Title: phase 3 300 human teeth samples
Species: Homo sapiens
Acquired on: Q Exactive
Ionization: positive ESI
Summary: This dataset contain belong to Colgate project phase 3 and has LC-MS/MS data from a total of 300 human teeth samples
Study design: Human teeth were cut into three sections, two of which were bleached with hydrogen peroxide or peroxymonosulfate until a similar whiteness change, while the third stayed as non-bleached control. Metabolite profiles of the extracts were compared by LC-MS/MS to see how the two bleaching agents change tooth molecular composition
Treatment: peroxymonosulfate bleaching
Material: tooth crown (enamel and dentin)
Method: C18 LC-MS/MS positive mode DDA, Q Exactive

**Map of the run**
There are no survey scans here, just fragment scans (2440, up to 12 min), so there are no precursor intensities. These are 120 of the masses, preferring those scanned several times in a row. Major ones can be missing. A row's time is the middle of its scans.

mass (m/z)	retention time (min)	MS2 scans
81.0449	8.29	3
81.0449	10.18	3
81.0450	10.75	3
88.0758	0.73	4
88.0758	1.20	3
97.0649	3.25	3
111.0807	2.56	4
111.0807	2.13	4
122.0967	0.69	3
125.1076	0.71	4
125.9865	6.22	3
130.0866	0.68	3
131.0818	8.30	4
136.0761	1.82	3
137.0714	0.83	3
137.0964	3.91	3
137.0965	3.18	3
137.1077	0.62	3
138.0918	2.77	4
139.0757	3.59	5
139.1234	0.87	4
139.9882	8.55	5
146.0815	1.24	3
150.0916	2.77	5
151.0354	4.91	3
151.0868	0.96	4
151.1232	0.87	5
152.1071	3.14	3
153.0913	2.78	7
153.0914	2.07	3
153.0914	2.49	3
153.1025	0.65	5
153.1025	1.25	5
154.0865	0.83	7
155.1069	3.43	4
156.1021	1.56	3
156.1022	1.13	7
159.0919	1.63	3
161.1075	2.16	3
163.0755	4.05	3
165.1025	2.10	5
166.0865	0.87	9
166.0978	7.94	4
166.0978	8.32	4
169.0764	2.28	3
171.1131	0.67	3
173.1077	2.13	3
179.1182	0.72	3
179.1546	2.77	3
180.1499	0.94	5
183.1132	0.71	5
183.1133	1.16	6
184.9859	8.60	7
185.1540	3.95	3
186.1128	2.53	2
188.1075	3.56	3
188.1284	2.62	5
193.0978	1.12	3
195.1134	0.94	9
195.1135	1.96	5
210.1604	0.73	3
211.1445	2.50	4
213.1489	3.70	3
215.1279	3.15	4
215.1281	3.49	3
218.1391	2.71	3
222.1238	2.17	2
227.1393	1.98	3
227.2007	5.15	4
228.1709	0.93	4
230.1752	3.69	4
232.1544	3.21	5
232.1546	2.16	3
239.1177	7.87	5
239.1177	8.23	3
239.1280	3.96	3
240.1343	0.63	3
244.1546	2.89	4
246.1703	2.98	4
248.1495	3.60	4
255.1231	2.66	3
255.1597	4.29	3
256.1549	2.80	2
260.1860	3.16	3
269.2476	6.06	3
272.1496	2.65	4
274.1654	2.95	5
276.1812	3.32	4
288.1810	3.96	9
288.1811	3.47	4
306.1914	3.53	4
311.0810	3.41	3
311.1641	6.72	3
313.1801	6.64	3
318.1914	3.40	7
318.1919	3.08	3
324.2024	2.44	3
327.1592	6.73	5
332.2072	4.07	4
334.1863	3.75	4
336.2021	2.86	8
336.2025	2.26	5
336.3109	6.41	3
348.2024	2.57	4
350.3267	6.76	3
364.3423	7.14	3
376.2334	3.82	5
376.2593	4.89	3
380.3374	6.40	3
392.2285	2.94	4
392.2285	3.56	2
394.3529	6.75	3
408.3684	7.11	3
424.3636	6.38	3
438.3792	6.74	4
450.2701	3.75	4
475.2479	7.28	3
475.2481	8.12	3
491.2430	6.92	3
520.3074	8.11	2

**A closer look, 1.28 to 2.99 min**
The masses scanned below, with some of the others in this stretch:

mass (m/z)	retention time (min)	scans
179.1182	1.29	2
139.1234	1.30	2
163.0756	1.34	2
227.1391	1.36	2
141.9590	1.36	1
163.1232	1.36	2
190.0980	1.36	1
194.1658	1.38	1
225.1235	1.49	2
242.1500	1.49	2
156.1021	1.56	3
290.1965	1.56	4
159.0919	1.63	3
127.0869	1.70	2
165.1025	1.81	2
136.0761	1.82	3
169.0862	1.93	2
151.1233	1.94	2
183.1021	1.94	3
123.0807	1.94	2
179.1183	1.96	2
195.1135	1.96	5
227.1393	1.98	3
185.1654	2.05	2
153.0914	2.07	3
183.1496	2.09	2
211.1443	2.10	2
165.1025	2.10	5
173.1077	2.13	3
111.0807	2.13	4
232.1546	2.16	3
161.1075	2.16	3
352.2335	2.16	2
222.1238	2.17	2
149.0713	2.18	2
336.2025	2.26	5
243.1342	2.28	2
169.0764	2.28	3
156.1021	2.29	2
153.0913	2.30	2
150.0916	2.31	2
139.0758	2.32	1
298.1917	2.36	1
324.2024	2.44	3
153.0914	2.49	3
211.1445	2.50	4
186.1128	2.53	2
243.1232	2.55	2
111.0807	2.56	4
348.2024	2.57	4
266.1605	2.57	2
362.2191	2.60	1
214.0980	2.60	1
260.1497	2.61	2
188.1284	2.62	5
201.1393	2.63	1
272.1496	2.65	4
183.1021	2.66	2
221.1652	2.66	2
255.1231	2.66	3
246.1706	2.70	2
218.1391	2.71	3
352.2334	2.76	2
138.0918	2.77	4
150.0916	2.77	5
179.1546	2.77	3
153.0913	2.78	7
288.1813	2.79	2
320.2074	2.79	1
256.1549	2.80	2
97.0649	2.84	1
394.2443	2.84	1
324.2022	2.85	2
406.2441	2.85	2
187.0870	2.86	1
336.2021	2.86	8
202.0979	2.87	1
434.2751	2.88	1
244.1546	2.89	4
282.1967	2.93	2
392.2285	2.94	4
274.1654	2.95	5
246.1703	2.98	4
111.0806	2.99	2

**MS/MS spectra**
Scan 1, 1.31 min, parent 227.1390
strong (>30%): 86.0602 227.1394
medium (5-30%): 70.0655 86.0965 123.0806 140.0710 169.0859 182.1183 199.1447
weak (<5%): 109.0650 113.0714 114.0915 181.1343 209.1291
[M+H]+ of C11H18N2O3; a weak lead is cyclo(L-Leu-L-4-Hyp), CC(C)CC1NC(=O)C2CC(O)CN2C1=O or something close to it. Confidence 0.58.
Peak formulas, by exact mass: 70.0655 = C4H8N+ (C7H11NO3 lost); 86.0602 = C4H8NO+ (C7H11NO2 lost); 86.0965 = C5H12N+ (C6H7NO3 lost); 109.0650 = C7H9O+ (C4H10N2O2 lost); 113.0714 = C5H9N2O+ (C6H10O2 lost); 114.0915 = C6H12NO+ (C5H7NO2 lost); 140.0710 = C7H10NO2+ (C4H9NO lost); 169.0859 = C9H13O3+ (C2H6N2 lost); 181.1343 = C10H17N2O+ (CH2O2 lost); 182.1183 = C10H16NO2+ (CH3NO lost); 199.1447 = C10H19N2O2+ (CO lost); 209.1291 = C11H17N2O2+ (H2O lost); 227.1394 = precursor
Chance of each structure for C11H18N2O3 [M+H]+: cyclo(L-Leu-L-4-Hyp), CC(C)CC1NC(=O)C2CC(O)CN2C1=O 20%; CC(C)CC1NC(=O)C2C(O)CCN2C1=O 9%; CCC(C)C1NC(=O)C2CC(O)CN2C1=O 4%; other 67%

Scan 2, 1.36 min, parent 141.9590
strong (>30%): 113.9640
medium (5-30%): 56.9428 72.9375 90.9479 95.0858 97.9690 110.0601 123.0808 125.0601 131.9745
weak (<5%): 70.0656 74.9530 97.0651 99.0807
Reads as iron adduct ion (FeC3H4NO2+). Confidence 0.97.

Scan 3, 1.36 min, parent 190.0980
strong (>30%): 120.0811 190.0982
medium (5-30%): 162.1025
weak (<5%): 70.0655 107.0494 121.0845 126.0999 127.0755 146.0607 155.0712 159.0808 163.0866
Best ion formula, uncertain: C10H12N3O+. This scan alone may not settle the call. Confidence 0.87.
Peak formulas, by exact mass: 70.0655 = C4H8N+ (C6H4N2O lost); 120.0811 = C8H10N+ (C2H2N2O lost); 162.1025 = C9H12N3+ (CO lost); 190.0982 = precursor

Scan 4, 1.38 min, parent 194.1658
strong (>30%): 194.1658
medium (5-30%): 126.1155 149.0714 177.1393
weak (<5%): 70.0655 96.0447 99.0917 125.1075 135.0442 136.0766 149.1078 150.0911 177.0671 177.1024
Tentative formulas, best first: C11H20N3+, score 0.79. If right, neutral C11H19N3, [M+H]+. If C11H20N3+: peaks explained: 177.1393 C11H17N2+, 149.1078 C9H13N2+, 125.1075 C7H13N2+, 99.0917 C5H11N2+, 70.0655 C4H8N+. Losses from the precursor: NH3 to 177.1393.

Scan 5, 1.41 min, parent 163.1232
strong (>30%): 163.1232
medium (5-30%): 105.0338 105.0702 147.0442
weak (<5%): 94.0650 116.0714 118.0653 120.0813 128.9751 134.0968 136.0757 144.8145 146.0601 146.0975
Best ion formula, uncertain: C10H15N2+.

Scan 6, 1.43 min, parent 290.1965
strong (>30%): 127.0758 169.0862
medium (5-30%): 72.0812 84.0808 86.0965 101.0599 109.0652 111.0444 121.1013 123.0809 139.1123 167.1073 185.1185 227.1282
Best ion formula, uncertain: C14H28NO5+. Some main peaks are unassigned, so the spectrum may be mixed.

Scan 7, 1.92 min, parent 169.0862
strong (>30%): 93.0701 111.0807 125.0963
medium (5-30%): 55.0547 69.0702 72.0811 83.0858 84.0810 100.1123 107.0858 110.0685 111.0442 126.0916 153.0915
Losses from the precursor: CO2 to 125.0963, C3H2O3 to 83.0858. Low-mass fragments fit 153.0915 C9H13O2+, 125.0963 C8H13O+, 111.0807 C7H11O+, 111.0442 C6H7O2+, 107.0858 C8H11+, 93.0701 C7H9+, 83.0858 C6H11+, 69.0702 C5H9+, 55.0547 C4H7+.

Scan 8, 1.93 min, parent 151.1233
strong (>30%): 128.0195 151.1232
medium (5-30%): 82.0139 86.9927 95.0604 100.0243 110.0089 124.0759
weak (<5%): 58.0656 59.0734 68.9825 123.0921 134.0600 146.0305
Best ion formula, uncertain: C9H15N2+. This scan alone may not settle the call.

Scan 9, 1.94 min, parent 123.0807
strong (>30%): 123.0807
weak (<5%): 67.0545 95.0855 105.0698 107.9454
Ion C8H11O+, likely [M+H]+ of C8H10O; structure open. Confidence 0.86.
Peak formulas, by exact mass: 67.0545 = C5H7+ (C3H4O lost); 95.0855 = C7H11+ (CO lost); 105.0698 = C8H9+ (H2O lost)
Chance of each structure for C8H10O [M+H]+: 2-Phenylethanol, OCCc1ccccc1 13%; 5-ethylidene-2-methylcyclopent-2-en-1-one, CC=C1CC=C(C)C1=O 7%; 1,6-dimethylbicyclo[3.1.0]hex-3-en-2-one, CC1C2C=CC(=O)C12C 5%; other 75%

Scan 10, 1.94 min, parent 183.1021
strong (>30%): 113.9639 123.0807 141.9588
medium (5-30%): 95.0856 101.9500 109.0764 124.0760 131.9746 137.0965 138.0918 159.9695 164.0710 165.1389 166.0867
Ion C10H15O3+, likely [M+H]+ of C10H14O3; structure open. Some main peaks are unassigned, so the spectrum may be mixed.

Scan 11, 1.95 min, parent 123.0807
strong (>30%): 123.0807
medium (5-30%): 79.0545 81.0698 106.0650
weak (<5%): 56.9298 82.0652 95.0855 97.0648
The ion is C8H11O+. Confidence 0.96.
Peak formulas, by exact mass: 79.0545 = C6H7+ (C2H4O lost); 81.0698 = C6H9+ (C2H2O lost); 95.0855 = C7H11+ (CO lost); 97.0648 = C6H9O+ (C2H2 lost)
Chance of each structure for C8H10O [M+H]+: oct-2-en-6-ynal, CC#CCCC=CC=O 4%; 4-methylbicyclo[2.2.1]hept-5-en-2-one, CC12C=CC(C1)C(=O)C2 4%; 3-cyclopent-3-en-1-ylidenepropanal, O=CCC=C1CC=CC1 4%; other 88%

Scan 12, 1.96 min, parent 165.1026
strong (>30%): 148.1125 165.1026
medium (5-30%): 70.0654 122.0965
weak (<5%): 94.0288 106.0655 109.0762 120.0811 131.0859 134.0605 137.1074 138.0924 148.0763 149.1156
Best ion formula, uncertain: C9H13N2O+.

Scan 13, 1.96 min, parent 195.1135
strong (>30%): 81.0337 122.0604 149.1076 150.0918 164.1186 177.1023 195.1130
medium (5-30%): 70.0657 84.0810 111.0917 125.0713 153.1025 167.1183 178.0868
Ion C10H15N2O2+, likely [M+H]+ of C10H14N2O2; structure open. Confidence 0.84.
Peak formulas, by exact mass: 70.0657 = C4H8N+ (C6H7NO2 lost); 81.0337 = C5H5O+ (C5H10N2O lost); 84.0810 = C5H10N+ (C5H5NO2 lost); 111.0917 = C6H11N2+ (C4H4O2 lost); 122.0604 = C7H8NO+ (C3H7NO lost); 125.0713 = C6H9N2O+ (C4H6O lost); 149.1076 = C9H13N2+ (CH2O2 lost); 150.0918 = C9H12NO+ (CH3NO lost); 153.1025 = C8H13N2O+ (C2H2O lost); 167.1183 = C9H15N2O+ (CO lost); 177.1023 = C10H13N2O+ (H2O lost); 178.0868 = C10H12NO2+ (NH3 lost); 195.1130 = precursor

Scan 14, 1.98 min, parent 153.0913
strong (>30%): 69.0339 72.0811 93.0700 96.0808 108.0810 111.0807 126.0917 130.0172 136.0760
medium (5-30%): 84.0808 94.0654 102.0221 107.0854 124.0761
Losses from the precursor: C2H2O to 111.0807, CH2O2 to 107.0854, C2H4O2 to 93.0700. Low-mass fragments fit 124.0761 C7H10NO+, 111.0807 C7H11O+, 108.0810 C7H10N+, 107.0854 C8H11+, 96.0808 C6H10N+, 94.0654 C6H8N+, 93.0700 C7H9+, 84.0808 C5H10N+, 72.0811 C4H10N+, 69.0339 C4H5O+. Possible markers: 84.0808 (lysine or pipecolate immonium).

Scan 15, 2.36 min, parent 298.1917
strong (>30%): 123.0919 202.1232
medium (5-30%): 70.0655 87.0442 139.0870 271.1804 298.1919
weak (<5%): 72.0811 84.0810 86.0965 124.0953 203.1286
Best ion formula, uncertain: C18H24N3O+. Confidence 0.85.
Peak formulas, by exact mass: 70.0655 = C4H8N+; 139.0870 = C7H11N2O+ (C11H13N lost); 202.1232 = C13H16NO+ (C5H8N2 lost); 271.1804 = C17H23N2O+ (HCN lost); 298.1919 = precursor

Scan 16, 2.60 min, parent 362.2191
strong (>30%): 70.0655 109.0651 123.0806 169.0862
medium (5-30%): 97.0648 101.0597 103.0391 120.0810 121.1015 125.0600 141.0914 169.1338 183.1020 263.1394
Best ion formula, uncertain: C17H32NO7+. Confidence 0.80.
Peak formulas, by exact mass: 97.0648 = C6H9O+; 101.0597 = C5H9O2+; 103.0391 = C4H7O3+; 109.0651 = C7H9O+; 121.1015 = C9H13+; 125.0600 = C7H9O2+; 141.0914 = C8H13O2+; 169.0862 = C9H13O3+ (C8H19NO4 lost); 183.1020 = C10H15O3+ (C7H17NO4 lost)

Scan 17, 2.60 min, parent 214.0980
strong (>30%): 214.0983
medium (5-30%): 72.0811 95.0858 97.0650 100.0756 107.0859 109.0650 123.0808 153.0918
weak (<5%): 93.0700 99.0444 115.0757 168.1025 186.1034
Best ion formula, uncertain: C12H12N3O+. This ion alone may not settle the call.

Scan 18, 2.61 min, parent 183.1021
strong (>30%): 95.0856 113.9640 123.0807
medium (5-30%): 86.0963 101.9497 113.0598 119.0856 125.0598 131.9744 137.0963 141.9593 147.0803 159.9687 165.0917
Ion C10H15O3+, likely [M+H]+ of C10H14O3; structure open. Confidence 0.80.
Peak formulas, by exact mass: 95.0856 = C7H11+ (C3H4O3 lost); 113.0598 = C6H9O2+ (C4H6O lost); 119.0856 = C9H11+ (CH2O2 + H2O lost); 125.0598 = C7H9O2+ (C3H6O lost); 137.0963 = C9H13O+ (CH2O2 lost); 147.0803 = C10H11O+ (2 H2O lost); 165.0917 = C10H13O2+ (H2O lost)

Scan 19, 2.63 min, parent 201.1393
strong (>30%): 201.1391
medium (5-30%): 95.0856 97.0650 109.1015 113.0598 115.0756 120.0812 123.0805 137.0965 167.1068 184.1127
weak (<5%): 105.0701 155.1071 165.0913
Best ion formula, uncertain: C13H17N2+. This scan alone may not settle the call.

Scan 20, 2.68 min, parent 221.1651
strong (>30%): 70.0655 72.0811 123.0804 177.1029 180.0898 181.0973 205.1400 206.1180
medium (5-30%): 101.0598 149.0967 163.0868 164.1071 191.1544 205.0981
Ion C13H21N2O+, likely [M+H]+ of C13H20N2O; structure open. This scan alone may not settle the call. Confidence 0.83.
Peak formulas, by exact mass: 70.0655 = C4H8N+ (C9H13NO lost); 72.0811 = C4H10N+ (C9H11NO lost); 149.0967 = C10H13O+ (C3H8N2 lost); 163.0868 = C9H11N2O+ (C4H10 lost); 164.1071 = C10H14NO+ (C3H7N lost); 177.1029 = C10H13N2O+ (C3H8 lost); 191.1544 = C12H19N2+ (CH2O lost)

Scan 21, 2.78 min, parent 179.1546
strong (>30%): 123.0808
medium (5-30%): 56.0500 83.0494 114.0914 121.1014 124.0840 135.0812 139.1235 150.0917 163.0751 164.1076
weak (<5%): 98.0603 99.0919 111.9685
The ion is C11H19N2+. This scan alone may not settle the call. Some main peaks are unassigned, so the spectrum may be mixed.

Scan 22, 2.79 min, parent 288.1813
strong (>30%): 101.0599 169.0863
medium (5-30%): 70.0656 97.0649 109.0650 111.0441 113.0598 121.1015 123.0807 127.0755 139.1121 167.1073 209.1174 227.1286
Ion C14H26NO5+, likely [M+NH4]+ of C14H22O5; structure open. Confidence 0.75.
Peak formulas, by exact mass: 97.0649 = C6H9O+ (C8H17NO4 lost); 101.0599 = C5H9O2+ (C9H17NO3 lost); 109.0650 = C7H9O+ (C7H17NO4 lost); 111.0441 = C6H7O2+ (C8H19NO3 lost); 113.0598 = C6H9O2+ (C8H17NO3 lost); 121.1015 = C9H13+ (C5H13NO5 lost); 127.0755 = C7H11O2+ (C7H15NO3 lost); 139.1121 = C9H15O+ (C5H11NO4 lost); 167.1073 = C10H15O2+ (C4H11NO3 lost); 169.0863 = C9H13O3+ (C5H13NO2 lost); 209.1174 = C12H17O3+; 227.1286 = C12H19O4+ (C2H7NO lost)

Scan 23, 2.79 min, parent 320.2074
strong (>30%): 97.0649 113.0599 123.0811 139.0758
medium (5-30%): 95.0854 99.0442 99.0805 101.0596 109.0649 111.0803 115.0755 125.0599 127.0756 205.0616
Best ion formula, uncertain: C15H30NO6+. Confidence 0.75.
Peak formulas, by exact mass: 95.0854 = C7H11+; 97.0649 = C6H9O+; 99.0442 = C5H7O2+; 99.0805 = C6H11O+; 101.0596 = C5H9O2+; 109.0649 = C7H9O+; 111.0803 = C7H11O+; 113.0599 = C6H9O2+; 115.0755 = C6H11O2+; 125.0599 = C7H9O2+; 127.0756 = C7H11O2+ (C8H19NO4 lost); 139.0758 = C8H11O2+

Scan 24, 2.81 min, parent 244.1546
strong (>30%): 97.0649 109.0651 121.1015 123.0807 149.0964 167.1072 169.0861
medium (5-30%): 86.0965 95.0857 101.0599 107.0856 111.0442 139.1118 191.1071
The ion is C12H22NO4+. Confidence 1.00.
Peak formulas, by exact mass: 95.0857 = C7H11+ (C5H11NO4 lost); 97.0649 = C6H9O+ (C6H13NO3 lost); 101.0599 = C5H9O2+ (C7H13NO2 lost); 107.0856 = C8H11+ (C4H11NO4 lost); 109.0651 = C7H9O+ (C5H13NO3 lost); 111.0442 = C6H7O2+ (C6H15NO2 lost); 121.1015 = C9H13+ (C3H9NO4 lost); 139.1118 = C9H15O+ (C3H7NO3 lost); 149.0964 = C10H13O+; 167.1072 = C10H15O2+ (C2H7NO2 lost); 169.0861 = C9H13O3+ (C3H9NO lost); 191.1071 = C12H15O2+ (2 H2O + NH3 lost)

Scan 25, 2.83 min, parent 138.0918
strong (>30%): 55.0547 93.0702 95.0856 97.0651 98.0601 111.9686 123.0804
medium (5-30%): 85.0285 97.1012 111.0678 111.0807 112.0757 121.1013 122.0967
The ion is C8H12NO+. Confidence 0.98.
Peak formulas, by exact mass: 55.0547 = C4H7+ (C4H5NO lost); 93.0702 = C7H9+ (CH3NO lost); 95.0856 = C7H11+ (HNCO lost); 97.0651 = C6H9O+ (C2H3N lost); 98.0601 = C5H8NO+ (C3H4 lost); 111.0807 = C7H11O+ (HCN lost); 112.0757 = C6H10NO+ (C2H2 lost)

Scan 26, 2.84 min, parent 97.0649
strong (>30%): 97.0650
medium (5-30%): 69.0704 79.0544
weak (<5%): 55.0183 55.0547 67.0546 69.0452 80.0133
Ion C6H9O+, likely [M+H]+ of C6H8O; structure open. Confidence 0.87.
Peak formulas, by exact mass: 55.0183 = C3H3O+ (C3H6 lost); 55.0547 = C4H7+ (C2H2O lost); 67.0546 = C5H7+ (CH2O lost); 69.0704 = C5H9+ (CO lost); 79.0544 = C6H7+ (H2O lost); 97.0650 = precursor
Chance of each structure for C6H8O [M+H]+: 2-cyclohexen-1-one, O=C1C=CCCC1 13%; 3-methyl-2-cyclopenten-1-one, CC1=CC(=O)CC1 11%; CC1=CCCC1=O 6%; other 70%

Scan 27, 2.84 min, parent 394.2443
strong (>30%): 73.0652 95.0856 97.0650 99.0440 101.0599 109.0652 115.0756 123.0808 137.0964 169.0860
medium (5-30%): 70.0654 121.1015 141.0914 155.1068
The ion is C18H36NO8+. Confidence 0.99.
Peak formulas, by exact mass: 73.0652 = C4H9O+; 95.0856 = C7H11+; 97.0650 = C6H9O+; 99.0440 = C5H7O2+; 101.0599 = C5H9O2+; 109.0652 = C7H9O+; 115.0756 = C6H11O2+; 121.1015 = C9H13+; 137.0964 = C9H13O+; 141.0914 = C8H13O2+; 155.1068 = C9H15O2+; 169.0860 = C9H13O3+

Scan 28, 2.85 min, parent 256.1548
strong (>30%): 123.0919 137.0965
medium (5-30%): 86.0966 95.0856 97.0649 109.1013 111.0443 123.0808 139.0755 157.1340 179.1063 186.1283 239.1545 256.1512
The ion is C13H22NO4+. Confidence 0.98.
Peak formulas, by exact mass: 95.0856 = C7H11+ (C6H11NO4 lost); 97.0649 = C6H9O+ (C7H13NO3 lost); 109.1013 = C8H13+ (C5H9NO4 lost); 111.0443 = C6H7O2+ (C7H15NO2 lost); 137.0965 = C9H13O+ (C4H9NO3 lost); 139.0755 = C8H11O2+ (C5H11NO2 lost); 179.1063 = C11H15O2+ (C2H7NO2 lost)

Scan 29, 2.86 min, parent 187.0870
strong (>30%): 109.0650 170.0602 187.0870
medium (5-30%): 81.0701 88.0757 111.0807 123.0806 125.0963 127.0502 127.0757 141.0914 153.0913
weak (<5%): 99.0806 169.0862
Ion C11H11N2O+, likely [M+H]+ of C11H10N2O; structure open.

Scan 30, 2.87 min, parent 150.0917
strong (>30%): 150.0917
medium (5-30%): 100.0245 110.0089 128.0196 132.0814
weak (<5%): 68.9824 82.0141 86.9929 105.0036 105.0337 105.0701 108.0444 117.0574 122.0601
The ion is C9H12NO+.

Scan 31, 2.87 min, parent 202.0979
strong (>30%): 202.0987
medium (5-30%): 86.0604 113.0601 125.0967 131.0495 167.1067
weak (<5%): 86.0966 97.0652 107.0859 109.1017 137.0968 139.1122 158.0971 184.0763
Low-mass fragments fit 158.0971 C11H12N+, 139.1122 C9H15O+, 137.0968 C9H13O+, 125.0967 C8H13O+, 109.1017 C8H13+, 107.0859 C8H11+, 97.0652 C6H9O+, 86.0966 C5H12N+, 86.0604 C4H8NO+.

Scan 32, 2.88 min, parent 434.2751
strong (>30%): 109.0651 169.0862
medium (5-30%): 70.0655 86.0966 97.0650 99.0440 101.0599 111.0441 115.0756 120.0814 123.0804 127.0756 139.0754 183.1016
The ion is C21H40NO8+. Confidence 0.95.
Peak formulas, by exact mass: 97.0650 = C6H9O+; 99.0440 = C5H7O2+; 101.0599 = C5H9O2+; 109.0651 = C7H9O+; 111.0441 = C6H7O2+; 115.0756 = C6H11O2+; 127.0756 = C7H11O2+; 139.0754 = C8H11O2+; 169.0862 = C9H13O3+; 183.1016 = C10H15O3+

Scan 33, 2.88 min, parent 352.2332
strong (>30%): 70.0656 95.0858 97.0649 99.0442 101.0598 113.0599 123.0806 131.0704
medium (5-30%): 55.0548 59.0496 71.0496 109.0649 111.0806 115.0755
The ion is C16H34NO7+. Confidence 0.96. Likely class: Organooxygen compounds.
Peak formulas, by exact mass: 55.0548 = C4H7+; 59.0496 = C3H7O+; 71.0496 = C4H7O+; 95.0858 = C7H11+; 97.0649 = C6H9O+; 99.0442 = C5H7O2+; 101.0598 = C5H9O2+; 109.0649 = C7H9O+; 111.0806 = C7H11O+; 113.0599 = C6H9O2+; 115.0755 = C6H11O2+; 131.0704 = C6H11O3+

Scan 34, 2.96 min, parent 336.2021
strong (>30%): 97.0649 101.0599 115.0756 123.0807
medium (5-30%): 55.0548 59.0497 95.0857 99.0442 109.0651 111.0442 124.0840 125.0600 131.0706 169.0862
Ion C15H30NO7+, likely [M+NH4]+ of C15H26O7; structure open. Confidence 0.88.
Peak formulas, by exact mass: 55.0548 = C4H7+; 59.0497 = C3H7O+; 95.0857 = C7H11+; 97.0649 = C6H9O+; 99.0442 = C5H7O2+; 101.0599 = C5H9O2+; 109.0651 = C7H9O+; 111.0442 = C6H7O2+; 115.0756 = C6H11O2+; 125.0600 = C7H9O2+; 131.0706 = C6H11O3+; 169.0862 = C9H13O3+

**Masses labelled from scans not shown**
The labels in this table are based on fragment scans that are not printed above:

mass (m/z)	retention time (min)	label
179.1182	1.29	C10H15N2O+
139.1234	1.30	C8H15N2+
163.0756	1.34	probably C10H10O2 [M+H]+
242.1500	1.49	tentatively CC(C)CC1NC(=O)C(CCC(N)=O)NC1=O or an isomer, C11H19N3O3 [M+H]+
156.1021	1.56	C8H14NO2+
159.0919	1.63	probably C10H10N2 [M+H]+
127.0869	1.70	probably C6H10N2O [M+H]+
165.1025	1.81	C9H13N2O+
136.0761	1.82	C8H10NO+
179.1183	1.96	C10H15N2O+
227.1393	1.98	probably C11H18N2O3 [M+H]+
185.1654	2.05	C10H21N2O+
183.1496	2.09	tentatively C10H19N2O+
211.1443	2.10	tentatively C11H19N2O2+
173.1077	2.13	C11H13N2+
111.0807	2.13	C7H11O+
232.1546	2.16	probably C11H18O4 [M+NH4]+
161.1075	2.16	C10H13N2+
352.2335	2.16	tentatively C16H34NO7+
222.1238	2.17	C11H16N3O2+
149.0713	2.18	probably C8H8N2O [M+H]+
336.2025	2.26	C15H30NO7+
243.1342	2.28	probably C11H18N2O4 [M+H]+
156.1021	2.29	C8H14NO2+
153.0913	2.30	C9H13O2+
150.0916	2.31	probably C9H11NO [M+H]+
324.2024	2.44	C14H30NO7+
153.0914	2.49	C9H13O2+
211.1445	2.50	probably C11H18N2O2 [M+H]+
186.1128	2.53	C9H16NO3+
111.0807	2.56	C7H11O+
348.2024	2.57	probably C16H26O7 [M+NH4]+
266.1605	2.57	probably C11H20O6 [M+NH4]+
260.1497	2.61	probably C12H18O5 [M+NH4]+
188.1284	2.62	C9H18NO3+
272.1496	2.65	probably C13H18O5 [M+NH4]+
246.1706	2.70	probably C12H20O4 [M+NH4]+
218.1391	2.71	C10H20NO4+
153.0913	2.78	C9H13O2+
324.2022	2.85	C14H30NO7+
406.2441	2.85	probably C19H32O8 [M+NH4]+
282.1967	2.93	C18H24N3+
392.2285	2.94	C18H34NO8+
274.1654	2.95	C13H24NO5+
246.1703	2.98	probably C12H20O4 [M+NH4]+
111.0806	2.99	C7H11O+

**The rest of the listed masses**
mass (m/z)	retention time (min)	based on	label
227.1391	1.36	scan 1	tentatively cyclo(L-Leu-L-4-Hyp) or an isomer, C11H18N2O3 [M+H]+
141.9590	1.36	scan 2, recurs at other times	probably an iron adduct ion (perhaps background, or a peak's tail)
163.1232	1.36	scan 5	tentatively C10H15N2+
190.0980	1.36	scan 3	tentatively C10H12N3O+
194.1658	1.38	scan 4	not assigned
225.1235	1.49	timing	probably [M+H-NH3]+ of the molecule that gives 242.1500 (tentatively CC(C)CC1NC(=O)C(CCC(N)=O)NC1=O or an isomer)
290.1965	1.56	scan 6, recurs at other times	tentatively C14H28NO5+ (the spectrum may be mixed) (perhaps background, or a peak's tail)
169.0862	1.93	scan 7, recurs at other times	not assigned (perhaps background, or a peak's tail)
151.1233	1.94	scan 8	tentatively C9H15N2+
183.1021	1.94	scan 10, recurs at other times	probably C10H14O3 [M+H]+ (the spectrum may be mixed) (perhaps background, or a peak's tail)
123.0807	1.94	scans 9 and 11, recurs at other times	probably C8H10O [M+H]+ (perhaps background, or a peak's tail)
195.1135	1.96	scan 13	probably C10H14N2O2 [M+H]+
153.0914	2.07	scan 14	not assigned
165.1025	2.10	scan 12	tentatively C9H13N2O+
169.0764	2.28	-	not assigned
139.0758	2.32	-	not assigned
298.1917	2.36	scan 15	tentatively C18H24N3O+
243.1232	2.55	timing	probably [M+H]+ of the molecule that gives 260.1497 (C12H18O5)
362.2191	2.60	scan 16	tentatively C17H32NO7+
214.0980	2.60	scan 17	tentatively C12H12N3O+
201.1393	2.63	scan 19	tentatively C13H17N2+
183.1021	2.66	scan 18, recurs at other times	probably C10H14O3 [M+H]+ (perhaps background, or a peak's tail)
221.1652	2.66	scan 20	probably C13H20N2O [M+H]+
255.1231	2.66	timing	probably [M+H]+ of the molecule that gives 272.1496 (C13H18O5)
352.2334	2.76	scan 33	C16H34NO7+
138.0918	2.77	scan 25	C8H12NO+
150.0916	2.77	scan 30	probably C9H12NO+
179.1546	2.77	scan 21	probably C11H19N2+ (the spectrum may be mixed)
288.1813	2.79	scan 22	probably C14H22O5 [M+NH4]+
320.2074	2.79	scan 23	tentatively C15H30NO6+
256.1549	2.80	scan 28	C13H22NO4+
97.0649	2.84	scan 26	probably C6H8O [M+H]+
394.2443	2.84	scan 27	C18H36NO8+
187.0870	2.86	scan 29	probably C11H10N2O [M+H]+
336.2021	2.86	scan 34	probably C15H26O7 [M+NH4]+
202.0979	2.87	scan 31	not assigned
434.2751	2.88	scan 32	C21H40NO8+
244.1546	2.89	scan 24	C12H22NO4+

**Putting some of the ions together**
- At 1.49 min, 2 masses probably come from one molecule, tentatively CC(C)CC1NC(=O)C(CCC(N)=O)NC1=O or an isomer (C11H19N3O3): 242.1500 [M+H]+ and 225.1235 [M+H-NH3]+.
- At 2.61 min, 2 masses probably come from one molecule, C12H18O5: 260.1497 [M+NH4]+ and 243.1232 [M+H]+.
- At 2.65 min, 2 masses probably come from one molecule, C13H18O5: 272.1496 [M+NH4]+ and 255.1231 [M+H]+.